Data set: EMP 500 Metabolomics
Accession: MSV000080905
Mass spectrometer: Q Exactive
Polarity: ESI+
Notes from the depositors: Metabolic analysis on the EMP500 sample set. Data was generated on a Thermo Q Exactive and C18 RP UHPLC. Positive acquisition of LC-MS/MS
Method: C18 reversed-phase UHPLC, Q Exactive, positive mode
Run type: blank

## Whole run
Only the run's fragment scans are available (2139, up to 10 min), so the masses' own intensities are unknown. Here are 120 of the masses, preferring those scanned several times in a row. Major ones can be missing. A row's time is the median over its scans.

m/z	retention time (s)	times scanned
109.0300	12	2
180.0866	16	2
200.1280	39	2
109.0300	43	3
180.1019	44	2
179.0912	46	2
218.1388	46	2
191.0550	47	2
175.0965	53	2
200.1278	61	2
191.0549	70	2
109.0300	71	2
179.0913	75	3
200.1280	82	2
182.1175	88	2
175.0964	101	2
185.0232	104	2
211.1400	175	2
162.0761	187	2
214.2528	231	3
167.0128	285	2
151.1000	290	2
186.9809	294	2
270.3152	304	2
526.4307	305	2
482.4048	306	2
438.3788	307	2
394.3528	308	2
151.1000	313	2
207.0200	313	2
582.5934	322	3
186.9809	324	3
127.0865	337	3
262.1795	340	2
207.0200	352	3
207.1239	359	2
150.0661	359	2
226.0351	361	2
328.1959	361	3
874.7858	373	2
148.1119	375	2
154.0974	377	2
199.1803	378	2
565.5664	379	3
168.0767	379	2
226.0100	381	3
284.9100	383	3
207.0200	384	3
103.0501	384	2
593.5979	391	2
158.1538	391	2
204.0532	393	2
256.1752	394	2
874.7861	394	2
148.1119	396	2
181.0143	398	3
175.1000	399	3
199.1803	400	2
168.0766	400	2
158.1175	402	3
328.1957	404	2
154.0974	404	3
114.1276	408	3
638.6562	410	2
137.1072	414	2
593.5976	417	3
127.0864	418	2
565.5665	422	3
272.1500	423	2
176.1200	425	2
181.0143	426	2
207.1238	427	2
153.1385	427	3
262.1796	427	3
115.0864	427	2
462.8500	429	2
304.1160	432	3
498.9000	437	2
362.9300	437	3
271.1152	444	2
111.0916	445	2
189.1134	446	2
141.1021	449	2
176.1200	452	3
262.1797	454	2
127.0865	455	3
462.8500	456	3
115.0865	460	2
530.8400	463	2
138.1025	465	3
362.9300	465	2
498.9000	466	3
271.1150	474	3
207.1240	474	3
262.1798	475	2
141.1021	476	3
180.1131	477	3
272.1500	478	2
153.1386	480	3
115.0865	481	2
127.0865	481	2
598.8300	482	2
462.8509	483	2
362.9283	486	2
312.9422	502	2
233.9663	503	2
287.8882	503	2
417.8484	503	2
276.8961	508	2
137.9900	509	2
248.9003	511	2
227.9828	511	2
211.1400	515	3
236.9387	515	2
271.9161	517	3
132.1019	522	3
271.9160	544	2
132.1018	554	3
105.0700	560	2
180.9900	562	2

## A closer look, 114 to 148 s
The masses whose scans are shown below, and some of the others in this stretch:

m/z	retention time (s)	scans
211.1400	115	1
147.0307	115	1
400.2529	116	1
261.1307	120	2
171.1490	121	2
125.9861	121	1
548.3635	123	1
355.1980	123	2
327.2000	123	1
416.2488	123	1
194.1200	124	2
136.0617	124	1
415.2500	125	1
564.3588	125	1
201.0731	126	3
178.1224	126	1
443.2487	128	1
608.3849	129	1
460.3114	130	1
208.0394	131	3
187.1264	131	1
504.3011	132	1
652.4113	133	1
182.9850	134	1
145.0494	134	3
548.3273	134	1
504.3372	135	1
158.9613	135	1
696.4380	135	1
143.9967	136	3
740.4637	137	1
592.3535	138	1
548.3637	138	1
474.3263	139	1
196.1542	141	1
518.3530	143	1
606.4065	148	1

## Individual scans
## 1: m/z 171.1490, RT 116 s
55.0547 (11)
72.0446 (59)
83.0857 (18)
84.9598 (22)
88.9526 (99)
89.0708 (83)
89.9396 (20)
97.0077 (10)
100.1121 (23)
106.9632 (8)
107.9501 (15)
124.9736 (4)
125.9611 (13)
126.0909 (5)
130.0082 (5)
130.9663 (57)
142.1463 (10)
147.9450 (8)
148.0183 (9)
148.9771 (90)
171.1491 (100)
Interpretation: Fragments: 89.0708 C3H9N2O+, 72.0446 C3H6NO+. C9H19N2O+; most likely C9H18N2O as [M+H]+. No structure assigned. Much of the strong signal is not assigned to this ion.

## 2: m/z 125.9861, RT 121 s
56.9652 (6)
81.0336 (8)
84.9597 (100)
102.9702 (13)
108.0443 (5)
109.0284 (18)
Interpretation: Likely calcium adduct ion: CaC3H4NO2+.

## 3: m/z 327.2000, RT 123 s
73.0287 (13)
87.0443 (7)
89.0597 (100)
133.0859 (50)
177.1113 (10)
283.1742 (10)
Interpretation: Fragments: 283.1742 C12H27O7+, 133.0859 C6H13O3+, 89.0597 C4H9O2+, 73.0287 C3H5O2+. Likely heptaethylene glycol, OCCOCCOCCOCCOCCOCCOCCO (C14H30O8, [M+H]+). Class: Organooxygen compounds.
Possible structures for C14H30O8 [M+H]+ (probability): 0.74 heptaethylene glycol, OCCOCCOCCOCCOCCOCCOCCO; 0.26 other

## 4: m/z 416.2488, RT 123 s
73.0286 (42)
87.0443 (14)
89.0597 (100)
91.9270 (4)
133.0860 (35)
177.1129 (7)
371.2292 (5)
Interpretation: Fragments: 133.0860 C6H13O3+, 89.0597 C4H9O2+, 87.0443 C4H7O2+, 73.0286 C3H5O2+. C17H38NO10+; most likely C17H34O10 as [M+NH4]+. No structure assigned.
Possible structures for C17H34O10 [M+NH4]+ (probability): 0.21 O=COCCOCCOCCOCCOCCOCCOCCOCCO (in silico); 0.79 other

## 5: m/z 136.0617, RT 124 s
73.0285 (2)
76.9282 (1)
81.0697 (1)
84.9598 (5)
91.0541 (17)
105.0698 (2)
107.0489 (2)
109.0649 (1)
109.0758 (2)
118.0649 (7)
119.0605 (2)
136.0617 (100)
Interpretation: Tentative composition C5H6N5+.

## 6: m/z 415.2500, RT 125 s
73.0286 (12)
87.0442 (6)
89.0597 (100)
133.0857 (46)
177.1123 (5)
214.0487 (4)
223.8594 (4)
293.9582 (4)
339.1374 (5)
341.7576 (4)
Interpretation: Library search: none. Ranked ion formulas (unconfirmed): C22H39O5S+, score 0.25. Fragments with one fitting formula: 89.0597 C4H9O2+, 87.0442 C4H7O2+, 73.0286 C3H5O2+.

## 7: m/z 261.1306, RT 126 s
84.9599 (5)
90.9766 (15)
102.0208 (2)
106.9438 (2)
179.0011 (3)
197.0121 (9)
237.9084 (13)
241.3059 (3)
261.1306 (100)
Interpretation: Composition C10H22NaO6+; not identified further. Another ion of the same compound would help confirm this.

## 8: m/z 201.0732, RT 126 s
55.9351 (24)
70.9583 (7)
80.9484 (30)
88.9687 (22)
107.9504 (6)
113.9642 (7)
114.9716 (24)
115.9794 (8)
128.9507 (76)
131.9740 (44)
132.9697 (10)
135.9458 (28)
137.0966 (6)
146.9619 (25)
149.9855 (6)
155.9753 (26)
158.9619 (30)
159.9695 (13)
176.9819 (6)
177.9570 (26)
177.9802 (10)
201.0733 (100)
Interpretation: Reads as inorganic or metal-containing ion.

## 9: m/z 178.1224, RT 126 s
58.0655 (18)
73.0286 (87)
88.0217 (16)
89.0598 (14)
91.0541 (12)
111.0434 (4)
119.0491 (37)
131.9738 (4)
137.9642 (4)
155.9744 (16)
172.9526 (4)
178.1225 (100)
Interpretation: Composition C11H16NO+; not identified further. This scan alone may not settle the call.

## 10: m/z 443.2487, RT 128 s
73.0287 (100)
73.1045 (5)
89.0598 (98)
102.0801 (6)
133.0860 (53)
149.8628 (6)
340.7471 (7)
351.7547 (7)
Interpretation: C19H39O11+; most likely C19H38O11 as [M+H]+. No structure assigned.
Possible structures for C19H38O11 [M+H]+ (probability): 0.17 O=COCCOCCOCCOCCOCCOCCOCCOCCOCCO (in silico); 0.05 O=C(O)CCOCCOCCOCCOCCOCCOCCOCCOCCO; 0.78 other

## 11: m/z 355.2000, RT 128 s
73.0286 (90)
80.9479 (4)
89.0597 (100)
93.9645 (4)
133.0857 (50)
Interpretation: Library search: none. Ranked ion formulas (unconfirmed): C17H33NaO4P+, score 0.13. Fragments with one fitting formula: 89.0597 C4H9O2+, 73.0286 C3H5O2+.

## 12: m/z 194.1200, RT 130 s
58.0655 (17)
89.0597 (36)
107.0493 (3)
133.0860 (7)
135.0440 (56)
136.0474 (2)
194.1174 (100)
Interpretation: C11H16NO2+; most likely C11H15NO2 as [M+H]+. No structure assigned.
Possible structures for C11H15NO2 [M+H]+ (probability): 0.20 Butyl 4-aminobenzoate, CCCCOC(=O)c1ccc(N)cc1; 0.04 pentyl pyridine-4-carboxylate, CCCCCOC(=O)c1ccncc1; 0.76 other

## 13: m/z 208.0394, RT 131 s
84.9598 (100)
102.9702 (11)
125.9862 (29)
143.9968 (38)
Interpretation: Likely calcium adduct ion: CaC7H10N3O2+.

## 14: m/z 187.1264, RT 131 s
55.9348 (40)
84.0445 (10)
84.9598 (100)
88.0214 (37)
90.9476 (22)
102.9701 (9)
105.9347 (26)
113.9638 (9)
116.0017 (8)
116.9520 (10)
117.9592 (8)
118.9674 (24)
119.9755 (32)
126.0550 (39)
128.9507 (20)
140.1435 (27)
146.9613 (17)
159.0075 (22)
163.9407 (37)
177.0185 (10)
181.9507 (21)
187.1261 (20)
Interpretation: Tentative composition C9H19N2S+. The call may need more than this one scan. Much of the strong signal is not assigned to this ion.

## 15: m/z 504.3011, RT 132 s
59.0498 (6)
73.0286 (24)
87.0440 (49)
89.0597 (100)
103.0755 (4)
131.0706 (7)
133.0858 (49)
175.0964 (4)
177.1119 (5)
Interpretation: C21H46NO12+; most likely C21H42O12 as [M+NH4]+. No structure assigned.
Possible structures for C21H42O12 [M+NH4]+ (probability): 0.13 O=C(O)CCOCCOCCOCCOCCOCCOCCOCCOCCOCCO; 0.12 COC(=O)COCCOCCOCCOCCOCCOCCOCCOCCOCCO; 0.75 other

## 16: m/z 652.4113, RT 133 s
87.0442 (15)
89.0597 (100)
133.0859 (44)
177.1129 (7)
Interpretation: Fragments: 133.0859 C6H13O3+, 89.0597 C4H9O2+, 87.0442 C4H7O2+. Likely HO-PEG14-OH, OCCOCCOCCOCCOCCOCCOCCOCCOCCOCCOCCOCCOCCOCCO (C28H58O15, [M+NH4]+).
Possible structures for C28H58O15 [M+NH4]+ (probability): 0.85 HO-PEG14-OH, OCCOCCOCCOCCOCCOCCOCCOCCOCCOCCOCCOCCOCCOCCO; 0.15 other

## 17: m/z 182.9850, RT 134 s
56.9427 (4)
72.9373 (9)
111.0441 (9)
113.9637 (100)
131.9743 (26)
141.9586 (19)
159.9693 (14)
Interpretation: Reads as inorganic or metal-containing ion.

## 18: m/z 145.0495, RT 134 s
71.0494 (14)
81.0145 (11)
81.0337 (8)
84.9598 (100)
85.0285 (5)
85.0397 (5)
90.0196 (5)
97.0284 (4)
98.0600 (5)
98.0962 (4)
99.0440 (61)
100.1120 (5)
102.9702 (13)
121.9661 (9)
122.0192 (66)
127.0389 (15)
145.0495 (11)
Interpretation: Tentative composition C6H9O4+. Much of the strong signal is not assigned to this ion.

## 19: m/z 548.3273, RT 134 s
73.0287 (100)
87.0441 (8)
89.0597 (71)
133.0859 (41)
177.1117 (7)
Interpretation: Assigned ions: 89.0597 C4H9O2+, 73.0287 C3H5O2+. C23H50NO13+; most likely C23H46O13 as [M+NH4]+. No structure assigned.
Possible structures for C23H46O13 [M+NH4]+ (probability): 0.20 O=COCCOCCOCCOCCOCCOCCOCCOCCOCCOCCOCCO (in silico); 0.80 other

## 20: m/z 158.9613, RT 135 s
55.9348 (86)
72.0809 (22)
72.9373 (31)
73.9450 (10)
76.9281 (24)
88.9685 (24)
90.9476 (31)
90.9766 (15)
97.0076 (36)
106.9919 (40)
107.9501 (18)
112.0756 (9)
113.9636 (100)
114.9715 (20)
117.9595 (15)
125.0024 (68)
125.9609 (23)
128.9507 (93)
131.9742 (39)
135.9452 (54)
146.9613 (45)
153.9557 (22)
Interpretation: Reads as salt cluster ion.

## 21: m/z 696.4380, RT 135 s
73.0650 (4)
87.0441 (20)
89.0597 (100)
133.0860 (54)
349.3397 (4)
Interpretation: Likely HO-PEG15-OH, OCCOCCOCCOCCOCCOCCOCCOCCOCCOCCOCCOCCOCCOCCOCCO (C30H62O16, [M+NH4]+).
Possible structures for C30H62O16 [M+NH4]+ (probability): 0.88 HO-PEG15-OH, OCCOCCOCCOCCOCCOCCOCCOCCOCCOCCOCCOCCOCCOCCOCCO; 0.12 other

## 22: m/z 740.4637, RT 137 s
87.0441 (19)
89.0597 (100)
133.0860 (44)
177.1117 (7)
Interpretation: Assigned product ions: 133.0860 C6H13O3+, 89.0597 C4H9O2+. Likely HO-PEG16-OH, OCCOCCOCCOCCOCCOCCOCCOCCOCCOCCOCCOCCOCCOCCOCCOCCO (C32H66O17, [M+NH4]+).
Possible structures for C32H66O17 [M+NH4]+ (probability): 0.83 HO-PEG16-OH, OCCOCCOCCOCCOCCOCCOCCOCCOCCOCCOCCOCCOCCOCCOCCOCCO; 0.17 other

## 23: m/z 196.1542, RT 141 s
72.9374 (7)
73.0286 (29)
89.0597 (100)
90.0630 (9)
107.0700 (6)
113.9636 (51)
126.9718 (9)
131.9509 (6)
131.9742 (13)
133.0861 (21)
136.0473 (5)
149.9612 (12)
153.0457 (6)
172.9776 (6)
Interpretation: Tentative composition C8H22NO4+. This scan alone may not settle the call.

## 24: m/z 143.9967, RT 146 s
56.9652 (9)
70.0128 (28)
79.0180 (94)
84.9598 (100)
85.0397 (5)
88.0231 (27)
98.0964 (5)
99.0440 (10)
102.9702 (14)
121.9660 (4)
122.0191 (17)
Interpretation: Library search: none. No confident formula. Fragments with one fitting formula: 79.0180 C5H3O+.

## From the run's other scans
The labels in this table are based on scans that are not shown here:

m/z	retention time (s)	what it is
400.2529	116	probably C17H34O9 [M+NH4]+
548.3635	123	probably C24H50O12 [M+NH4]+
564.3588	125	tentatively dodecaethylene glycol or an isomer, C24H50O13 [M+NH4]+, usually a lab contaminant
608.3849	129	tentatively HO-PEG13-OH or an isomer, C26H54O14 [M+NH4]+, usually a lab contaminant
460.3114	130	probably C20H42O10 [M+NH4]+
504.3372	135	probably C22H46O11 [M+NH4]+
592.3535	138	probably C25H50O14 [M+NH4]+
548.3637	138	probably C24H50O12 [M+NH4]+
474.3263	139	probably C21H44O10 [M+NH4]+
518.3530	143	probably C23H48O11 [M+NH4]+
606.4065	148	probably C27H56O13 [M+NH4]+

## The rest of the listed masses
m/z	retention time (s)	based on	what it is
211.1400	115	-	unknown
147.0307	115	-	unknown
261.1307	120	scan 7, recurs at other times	probably C10H22NaO6+ (perhaps background, or a peak's tail)
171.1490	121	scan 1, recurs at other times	probably C9H18N2O [M+H]+ (the spectrum may be mixed) (perhaps background, or a peak's tail)
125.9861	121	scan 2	probably a calcium adduct ion
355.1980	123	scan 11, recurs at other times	unknown (perhaps background, or a peak's tail)
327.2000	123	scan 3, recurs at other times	likely heptaethylene glycol, C14H30O8 [M+H]+, usually a lab contaminant (perhaps background, or a peak's tail)
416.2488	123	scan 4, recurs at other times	probably C17H34O10 [M+NH4]+ (perhaps background, or a peak's tail)
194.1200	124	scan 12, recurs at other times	probably C11H15NO2 [M+H]+ (perhaps background, or a peak's tail)
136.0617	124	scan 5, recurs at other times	tentatively C5H6N5+ (perhaps background, or a peak's tail)
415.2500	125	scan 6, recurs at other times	unknown (perhaps background, or a peak's tail)
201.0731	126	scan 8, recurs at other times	probably an inorganic or metal-containing ion (perhaps background, or a peak's tail)
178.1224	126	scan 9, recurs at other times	probably C11H16NO+ (perhaps background, or a peak's tail)
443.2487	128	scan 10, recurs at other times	probably C19H38O11 [M+H]+ (perhaps background, or a peak's tail)
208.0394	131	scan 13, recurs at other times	probably a calcium adduct ion (perhaps background, or a peak's tail)
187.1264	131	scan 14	tentatively C9H19N2S+ (the spectrum may be mixed)
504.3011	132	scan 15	probably C21H42O12 [M+NH4]+
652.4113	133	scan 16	likely HO-PEG14-OH, C28H58O15 [M+NH4]+, usually a lab contaminant
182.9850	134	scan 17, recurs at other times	probably an inorganic or metal-containing ion (perhaps background, or a peak's tail)
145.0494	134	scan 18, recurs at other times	tentatively C6H9O4+ (the spectrum may be mixed) (perhaps background, or a peak's tail)
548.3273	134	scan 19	probably C23H46O13 [M+NH4]+
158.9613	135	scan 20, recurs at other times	probably a salt cluster ion (perhaps background, or a peak's tail)
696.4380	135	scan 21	likely HO-PEG15-OH, C30H62O16 [M+NH4]+, usually a lab contaminant
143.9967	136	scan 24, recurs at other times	unknown (perhaps background, or a peak's tail)
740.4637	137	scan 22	likely HO-PEG16-OH, C32H66O17 [M+NH4]+, usually a lab contaminant
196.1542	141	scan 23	tentatively C8H22NO4+